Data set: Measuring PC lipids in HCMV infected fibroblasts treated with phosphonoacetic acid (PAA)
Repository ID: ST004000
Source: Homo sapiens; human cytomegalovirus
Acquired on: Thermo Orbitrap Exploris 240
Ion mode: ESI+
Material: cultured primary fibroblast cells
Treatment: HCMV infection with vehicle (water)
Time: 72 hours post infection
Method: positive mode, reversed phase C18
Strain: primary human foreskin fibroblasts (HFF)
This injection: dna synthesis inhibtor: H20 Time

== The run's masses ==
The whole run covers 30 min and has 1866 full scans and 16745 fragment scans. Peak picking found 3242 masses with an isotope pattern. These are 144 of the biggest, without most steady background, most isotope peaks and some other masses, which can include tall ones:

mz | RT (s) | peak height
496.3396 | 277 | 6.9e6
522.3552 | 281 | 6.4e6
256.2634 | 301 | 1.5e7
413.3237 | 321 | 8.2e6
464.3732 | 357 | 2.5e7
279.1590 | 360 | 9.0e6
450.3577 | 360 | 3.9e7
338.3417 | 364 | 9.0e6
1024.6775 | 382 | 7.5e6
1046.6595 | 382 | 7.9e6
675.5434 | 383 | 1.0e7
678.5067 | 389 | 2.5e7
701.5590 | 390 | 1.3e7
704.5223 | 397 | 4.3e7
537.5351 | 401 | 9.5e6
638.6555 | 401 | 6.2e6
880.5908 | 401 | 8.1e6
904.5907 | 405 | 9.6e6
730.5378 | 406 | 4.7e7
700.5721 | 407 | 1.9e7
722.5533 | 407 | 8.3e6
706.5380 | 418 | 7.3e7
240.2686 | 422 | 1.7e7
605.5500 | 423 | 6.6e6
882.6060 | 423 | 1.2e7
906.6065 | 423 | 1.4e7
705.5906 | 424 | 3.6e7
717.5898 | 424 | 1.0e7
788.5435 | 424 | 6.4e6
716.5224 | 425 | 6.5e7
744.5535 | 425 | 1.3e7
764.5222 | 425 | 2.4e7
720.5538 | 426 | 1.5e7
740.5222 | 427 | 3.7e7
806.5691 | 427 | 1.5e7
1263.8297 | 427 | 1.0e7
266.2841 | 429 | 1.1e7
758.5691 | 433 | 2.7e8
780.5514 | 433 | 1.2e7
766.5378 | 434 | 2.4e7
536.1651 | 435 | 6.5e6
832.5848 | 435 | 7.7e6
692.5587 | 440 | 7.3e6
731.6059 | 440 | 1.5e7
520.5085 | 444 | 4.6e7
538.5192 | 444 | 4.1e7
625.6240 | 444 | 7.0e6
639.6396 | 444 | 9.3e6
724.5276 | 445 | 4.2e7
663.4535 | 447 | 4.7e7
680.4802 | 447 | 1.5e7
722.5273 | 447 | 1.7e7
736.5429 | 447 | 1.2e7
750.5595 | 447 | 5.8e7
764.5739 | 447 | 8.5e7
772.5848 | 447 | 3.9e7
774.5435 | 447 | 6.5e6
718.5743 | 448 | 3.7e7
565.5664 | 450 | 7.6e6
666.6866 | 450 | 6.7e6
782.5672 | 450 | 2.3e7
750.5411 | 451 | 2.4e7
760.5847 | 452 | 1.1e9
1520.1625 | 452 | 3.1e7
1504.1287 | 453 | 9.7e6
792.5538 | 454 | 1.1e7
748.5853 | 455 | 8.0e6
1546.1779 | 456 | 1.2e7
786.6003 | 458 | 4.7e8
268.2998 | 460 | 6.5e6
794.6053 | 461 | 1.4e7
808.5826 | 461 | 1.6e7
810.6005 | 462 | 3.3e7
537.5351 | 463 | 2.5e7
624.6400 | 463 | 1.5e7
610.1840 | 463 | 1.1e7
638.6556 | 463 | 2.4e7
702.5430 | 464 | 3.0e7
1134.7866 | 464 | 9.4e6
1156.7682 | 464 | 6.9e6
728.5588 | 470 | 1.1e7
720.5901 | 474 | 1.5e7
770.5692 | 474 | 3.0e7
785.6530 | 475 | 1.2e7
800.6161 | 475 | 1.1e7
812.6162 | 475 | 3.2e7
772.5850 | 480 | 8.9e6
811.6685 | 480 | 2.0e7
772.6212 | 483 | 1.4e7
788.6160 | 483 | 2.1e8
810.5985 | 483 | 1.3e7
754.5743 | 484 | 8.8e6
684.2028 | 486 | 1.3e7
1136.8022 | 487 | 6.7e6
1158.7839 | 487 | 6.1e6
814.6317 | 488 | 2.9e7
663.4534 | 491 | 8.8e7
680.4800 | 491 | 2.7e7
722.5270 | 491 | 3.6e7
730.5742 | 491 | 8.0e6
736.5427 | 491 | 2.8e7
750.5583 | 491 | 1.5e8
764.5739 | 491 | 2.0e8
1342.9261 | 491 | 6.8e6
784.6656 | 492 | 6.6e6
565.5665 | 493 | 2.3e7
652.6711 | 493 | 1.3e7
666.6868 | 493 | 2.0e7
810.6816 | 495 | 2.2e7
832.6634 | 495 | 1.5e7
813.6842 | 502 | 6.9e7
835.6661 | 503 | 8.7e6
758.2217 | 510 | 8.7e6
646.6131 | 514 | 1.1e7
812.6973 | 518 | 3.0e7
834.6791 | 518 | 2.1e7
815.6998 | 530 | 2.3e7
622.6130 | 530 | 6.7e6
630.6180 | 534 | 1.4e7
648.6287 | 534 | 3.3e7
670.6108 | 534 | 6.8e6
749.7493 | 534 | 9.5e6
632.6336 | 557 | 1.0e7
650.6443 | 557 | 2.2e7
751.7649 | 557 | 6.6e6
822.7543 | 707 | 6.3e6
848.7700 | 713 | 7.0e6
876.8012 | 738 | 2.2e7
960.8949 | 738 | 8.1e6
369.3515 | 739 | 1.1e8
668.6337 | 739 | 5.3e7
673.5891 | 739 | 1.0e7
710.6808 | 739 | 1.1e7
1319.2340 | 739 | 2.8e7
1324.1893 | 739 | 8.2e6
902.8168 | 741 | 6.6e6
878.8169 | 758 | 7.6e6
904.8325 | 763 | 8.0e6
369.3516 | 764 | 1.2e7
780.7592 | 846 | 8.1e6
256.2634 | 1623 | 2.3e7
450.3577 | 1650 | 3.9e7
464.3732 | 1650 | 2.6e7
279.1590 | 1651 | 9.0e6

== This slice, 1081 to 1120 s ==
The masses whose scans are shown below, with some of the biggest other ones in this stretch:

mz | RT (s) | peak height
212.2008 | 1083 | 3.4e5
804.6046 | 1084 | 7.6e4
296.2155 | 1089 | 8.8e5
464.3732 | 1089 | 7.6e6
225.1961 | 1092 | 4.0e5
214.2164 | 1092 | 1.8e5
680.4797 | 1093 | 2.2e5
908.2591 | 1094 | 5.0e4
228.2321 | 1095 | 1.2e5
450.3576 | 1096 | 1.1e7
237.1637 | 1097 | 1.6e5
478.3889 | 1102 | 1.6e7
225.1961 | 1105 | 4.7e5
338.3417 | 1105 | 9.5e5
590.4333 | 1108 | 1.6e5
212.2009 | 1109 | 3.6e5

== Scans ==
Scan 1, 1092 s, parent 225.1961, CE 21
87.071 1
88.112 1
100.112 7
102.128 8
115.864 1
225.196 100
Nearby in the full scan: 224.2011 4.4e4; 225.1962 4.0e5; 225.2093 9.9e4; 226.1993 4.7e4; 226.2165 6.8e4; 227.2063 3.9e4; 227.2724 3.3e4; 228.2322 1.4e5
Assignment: Best structure, with high confidence: Dicyclohexylurea, O=C(NC1CCCCC1)NC1CCCCC1 (C13H24N2O, [M+H]+). Likely class: Organic carbonic acids and derivatives.
Peaks: 88.112 C5H14N+; 100.112 C6H14N+; 102.128 C6H16N+; 225.196 precursor
Structure candidates for C13H24N2O [M+H]+, most likely first: Dicyclohexylurea, O=C(NC1CCCCC1)NC1CCCCC1 (0.92); none of these (0.08)

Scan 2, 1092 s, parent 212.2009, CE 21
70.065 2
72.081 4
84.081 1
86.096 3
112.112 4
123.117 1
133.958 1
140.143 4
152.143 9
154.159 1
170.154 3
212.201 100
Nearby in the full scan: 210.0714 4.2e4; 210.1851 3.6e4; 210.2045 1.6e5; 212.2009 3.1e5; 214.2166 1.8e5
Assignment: The ion is C13H26NO+.
Peaks: 70.065 C4H8N+; 72.081 C4H10N+; 84.081 C5H10N+; 86.096 C5H12N+; 112.112 C7H14N+; 123.117 C9H15+ loss of C4H11NO; 140.143 C9H18N+ loss of C4H8O; 152.143 C10H18N+ loss of C3H8O; 154.159 C10H20N+ loss of C3H6O; 170.154 C10H20NO+ loss of C3H6; 212.201 precursor

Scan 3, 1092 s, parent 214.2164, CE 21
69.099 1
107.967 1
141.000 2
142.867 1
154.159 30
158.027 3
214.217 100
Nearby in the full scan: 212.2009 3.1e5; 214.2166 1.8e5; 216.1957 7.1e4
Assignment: Ion C13H28NO+, likely [M+H]+ of C13H27NO; structure open.
Peaks: 154.159 C10H20N+ loss of C3H8O; 214.217 precursor

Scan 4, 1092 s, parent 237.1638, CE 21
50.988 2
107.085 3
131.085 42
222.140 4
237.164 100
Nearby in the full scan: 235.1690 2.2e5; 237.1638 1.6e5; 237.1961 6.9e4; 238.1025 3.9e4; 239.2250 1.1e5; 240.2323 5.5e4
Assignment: The ion is C18H21+.
Peaks: 107.085 C8H11+; 131.085 C10H11+; 237.164 precursor
Structure candidates, most likely first: 1,1-bis(3,5-dimethylphenyl)ethanol, Cc1cc(C)cc(C(C)(O)c2cc(C)cc(C)c2)c1 as [M+H-H2O]+ (0.08); 4-[1-(3,4-dimethylphenyl)ethenyl]-1,2-dimethylbenzene, C=C(c1ccc(C)c(C)c1)c1ccc(C)c(C)c1 as [M+H]+ (0.05); 1-[1-(3,5-dimethylphenyl)ethenyl]-3,5-dimethylbenzene, C=C(c1cc(C)cc(C)c1)c1cc(C)cc(C)c1 as [M+H]+ (0.04); 1,1-bis(2,5-dimethylphenyl)ethanol, Cc1ccc(C)c(C(C)(O)c2cc(C)ccc2C)c1 as [M+H-H2O]+ (0.03); none of these (0.80)

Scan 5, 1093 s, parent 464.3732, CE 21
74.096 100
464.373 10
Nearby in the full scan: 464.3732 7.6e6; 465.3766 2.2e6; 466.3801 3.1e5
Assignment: Ion formula probably C28H50NO4+.
Peaks: 74.096 C4H12N+; 464.373 precursor

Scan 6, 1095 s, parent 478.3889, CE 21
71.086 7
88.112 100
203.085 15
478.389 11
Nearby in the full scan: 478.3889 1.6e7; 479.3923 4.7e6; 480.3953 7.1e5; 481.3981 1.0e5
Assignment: Ion formula probably C29H52NO4+.
Peaks: 71.086 C5H11+; 88.112 C5H14N+; 478.389 precursor

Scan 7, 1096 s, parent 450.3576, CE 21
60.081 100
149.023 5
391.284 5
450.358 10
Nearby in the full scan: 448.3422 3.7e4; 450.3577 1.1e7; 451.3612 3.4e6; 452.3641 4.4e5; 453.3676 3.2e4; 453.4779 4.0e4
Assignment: The ion is C27H48NO4+.
Peaks: 60.081 C3H10N+; 149.023 C8H5O3+; 391.284 C24H39O4+ loss of C3H9N; 450.358 precursor

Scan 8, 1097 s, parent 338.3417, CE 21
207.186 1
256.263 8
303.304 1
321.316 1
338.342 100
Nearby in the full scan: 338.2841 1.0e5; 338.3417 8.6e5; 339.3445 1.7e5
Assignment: The ion is C22H44NO+.
Peaks: 256.263 C16H34NO+ loss of C6H10; 303.304 C22H39+ loss of H2O + NH3; 321.316 C22H41O+ loss of NH3; 338.342 precursor
Structure candidates for C22H43NO [M+H]+, most likely first: N-cyclohexylhexadecanamide, CCCCCCCCCCCCCCCC(=O)NC1CCCCC1 (0.10); none of these (0.90)

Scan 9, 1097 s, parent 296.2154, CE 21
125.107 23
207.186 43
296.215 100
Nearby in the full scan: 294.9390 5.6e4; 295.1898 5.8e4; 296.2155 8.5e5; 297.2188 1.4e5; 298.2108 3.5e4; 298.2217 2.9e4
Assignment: Formula C16H29N3S ([M+H]+), rings plus double bonds: 4. No structure assigned.
Peaks: 125.107 C7H13N2+; 207.186 C13H23N2+ loss of C3H7NS; 296.215 precursor

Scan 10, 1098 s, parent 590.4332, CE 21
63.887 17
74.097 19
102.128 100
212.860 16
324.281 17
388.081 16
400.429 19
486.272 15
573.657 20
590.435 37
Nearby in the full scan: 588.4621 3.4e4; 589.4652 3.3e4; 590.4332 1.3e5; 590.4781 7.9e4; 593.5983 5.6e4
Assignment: Tentative formulas, best first: C35H61NO4P+ 0.23.

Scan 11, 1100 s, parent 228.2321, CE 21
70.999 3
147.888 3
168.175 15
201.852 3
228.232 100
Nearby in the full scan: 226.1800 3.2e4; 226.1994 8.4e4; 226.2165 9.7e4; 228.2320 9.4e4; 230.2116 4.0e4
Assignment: The ion is C14H30NO+.
Peaks: 168.175 C11H22N+ loss of C3H8O; 228.232 precursor

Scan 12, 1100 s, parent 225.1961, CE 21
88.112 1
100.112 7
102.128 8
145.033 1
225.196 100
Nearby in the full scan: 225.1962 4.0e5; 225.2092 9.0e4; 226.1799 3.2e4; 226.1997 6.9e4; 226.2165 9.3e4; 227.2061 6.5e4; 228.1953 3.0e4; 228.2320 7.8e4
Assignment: Best structure, with high confidence: Dicyclohexylurea, O=C(NC1CCCCC1)NC1CCCCC1 (C13H24N2O, [M+H]+). Likely class: Organic carbonic acids and derivatives.
Peaks: 88.112 C5H14N+; 100.112 C6H14N+; 102.128 C6H16N+; 225.196 precursor
Structure candidates for C13H24N2O [M+H]+, most likely first: Dicyclohexylurea, O=C(NC1CCCCC1)NC1CCCCC1 (0.92); none of these (0.08)

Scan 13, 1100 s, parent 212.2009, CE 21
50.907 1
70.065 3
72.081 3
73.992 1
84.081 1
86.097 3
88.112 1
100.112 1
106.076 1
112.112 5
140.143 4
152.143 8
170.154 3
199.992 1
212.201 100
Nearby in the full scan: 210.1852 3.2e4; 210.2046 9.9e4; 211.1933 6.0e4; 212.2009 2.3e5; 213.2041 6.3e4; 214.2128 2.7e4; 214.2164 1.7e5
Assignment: The ion is C13H26NO+.
Peaks: 70.065 C4H8N+; 72.081 C4H10N+; 84.081 C5H10N+; 86.097 C5H12N+; 88.112 C5H14N+; 100.112 C6H14N+; 112.112 C7H14N+; 140.143 C9H18N+ loss of C4H8O; 152.143 C10H18N+ loss of C3H8O; 170.154 C10H20NO+ loss of C3H6; 212.201 precursor

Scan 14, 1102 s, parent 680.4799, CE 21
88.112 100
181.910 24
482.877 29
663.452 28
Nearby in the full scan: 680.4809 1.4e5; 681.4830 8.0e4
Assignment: The ion is C42H67NO4P+. Another ion of the same compound would help confirm this.
Peaks: 663.452 C42H64O4P+ loss of NH3

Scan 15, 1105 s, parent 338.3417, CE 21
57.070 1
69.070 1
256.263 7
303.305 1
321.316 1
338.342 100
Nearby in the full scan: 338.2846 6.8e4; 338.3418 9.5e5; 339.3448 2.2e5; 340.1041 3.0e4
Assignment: The ion is C22H44NO+.
Peaks: 57.070 C4H9+; 69.070 C5H9+; 256.263 C16H34NO+ loss of C6H10; 303.305 C22H39+ loss of H2O + NH3; 321.316 C22H41O+ loss of NH3; 338.342 precursor
Structure candidates for C22H43NO [M+H]+, most likely first: N-cyclohexylhexadecanamide, CCCCCCCCCCCCCCCC(=O)NC1CCCCC1 (0.14); none of these (0.86)

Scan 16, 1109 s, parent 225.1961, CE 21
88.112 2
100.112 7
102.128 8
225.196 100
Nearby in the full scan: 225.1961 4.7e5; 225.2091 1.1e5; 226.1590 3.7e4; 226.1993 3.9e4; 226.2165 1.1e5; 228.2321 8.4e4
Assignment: Best structure, with high confidence: Dicyclohexylurea, O=C(NC1CCCCC1)NC1CCCCC1 (C13H24N2O, [M+H]+). Likely class: Organic carbonic acids and derivatives.
Peaks: 88.112 C5H14N+; 100.112 C6H14N+; 102.128 C6H16N+; 225.196 precursor
Structure candidates for C13H24N2O [M+H]+, most likely first: Dicyclohexylurea, O=C(NC1CCCCC1)NC1CCCCC1 (0.92); none of these (0.08)

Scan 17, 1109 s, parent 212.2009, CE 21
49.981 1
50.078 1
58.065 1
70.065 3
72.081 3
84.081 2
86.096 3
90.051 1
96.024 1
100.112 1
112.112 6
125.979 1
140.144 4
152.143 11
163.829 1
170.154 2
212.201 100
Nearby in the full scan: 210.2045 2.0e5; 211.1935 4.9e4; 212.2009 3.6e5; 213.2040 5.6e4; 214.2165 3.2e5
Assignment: The ion is C13H26NO+.
Peaks: 58.065 C3H8N+; 70.065 C4H8N+; 72.081 C4H10N+; 84.081 C5H10N+; 86.096 C5H12N+; 100.112 C6H14N+; 112.112 C7H14N+; 140.144 C9H18N+ loss of C4H8O; 152.143 C10H18N+ loss of C3H8O; 170.154 C10H20NO+ loss of C3H6; 212.201 precursor

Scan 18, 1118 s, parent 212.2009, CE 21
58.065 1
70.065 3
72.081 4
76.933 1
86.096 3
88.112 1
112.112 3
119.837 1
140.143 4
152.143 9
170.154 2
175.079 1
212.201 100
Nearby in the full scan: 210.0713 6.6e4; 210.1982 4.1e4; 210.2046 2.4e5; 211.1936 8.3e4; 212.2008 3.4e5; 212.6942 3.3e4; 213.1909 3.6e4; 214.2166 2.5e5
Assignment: The ion is C13H26NO+.
Peaks: 58.065 C3H8N+; 70.065 C4H8N+; 72.081 C4H10N+; 86.096 C5H12N+; 88.112 C5H14N+; 112.112 C7H14N+; 140.143 C9H18N+ loss of C4H8O; 152.143 C10H18N+ loss of C3H8O; 170.154 C10H20NO+ loss of C3H6; 212.201 precursor

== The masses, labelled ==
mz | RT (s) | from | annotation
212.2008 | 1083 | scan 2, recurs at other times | C13H26NO+ (perhaps background, or a peak's tail)
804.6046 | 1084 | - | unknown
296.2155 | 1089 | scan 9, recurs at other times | probably C16H29N3S [M+H]+ (perhaps background, or a peak's tail)
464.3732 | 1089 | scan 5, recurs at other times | tentatively C28H50NO4+ (perhaps background, or a peak's tail)
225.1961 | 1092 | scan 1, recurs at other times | Dicyclohexylurea, C13H24N2O [M+H]+, usually a lab contaminant (perhaps background, or a peak's tail)
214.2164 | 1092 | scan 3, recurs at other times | probably C13H27NO [M+H]+ (perhaps background, or a peak's tail)
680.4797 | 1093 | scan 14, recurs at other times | probably C42H67NO4P+ (perhaps background, or a peak's tail)
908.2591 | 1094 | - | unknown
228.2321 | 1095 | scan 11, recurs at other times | C14H30NO+ (perhaps background, or a peak's tail)
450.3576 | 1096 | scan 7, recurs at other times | C27H48NO4+ (perhaps background, or a peak's tail)
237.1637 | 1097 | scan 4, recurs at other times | C18H21+ (perhaps background, or a peak's tail)
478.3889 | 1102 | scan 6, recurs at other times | tentatively C29H52NO4+ (perhaps background, or a peak's tail)
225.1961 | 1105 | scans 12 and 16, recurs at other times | Dicyclohexylurea, C13H24N2O [M+H]+, usually a lab contaminant (perhaps background, or a peak's tail)
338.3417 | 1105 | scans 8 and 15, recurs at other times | C22H44NO+ (perhaps background, or a peak's tail)
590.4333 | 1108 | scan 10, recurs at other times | unknown (perhaps background, or a peak's tail)
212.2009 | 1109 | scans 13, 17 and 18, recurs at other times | C13H26NO+ (perhaps background, or a peak's tail)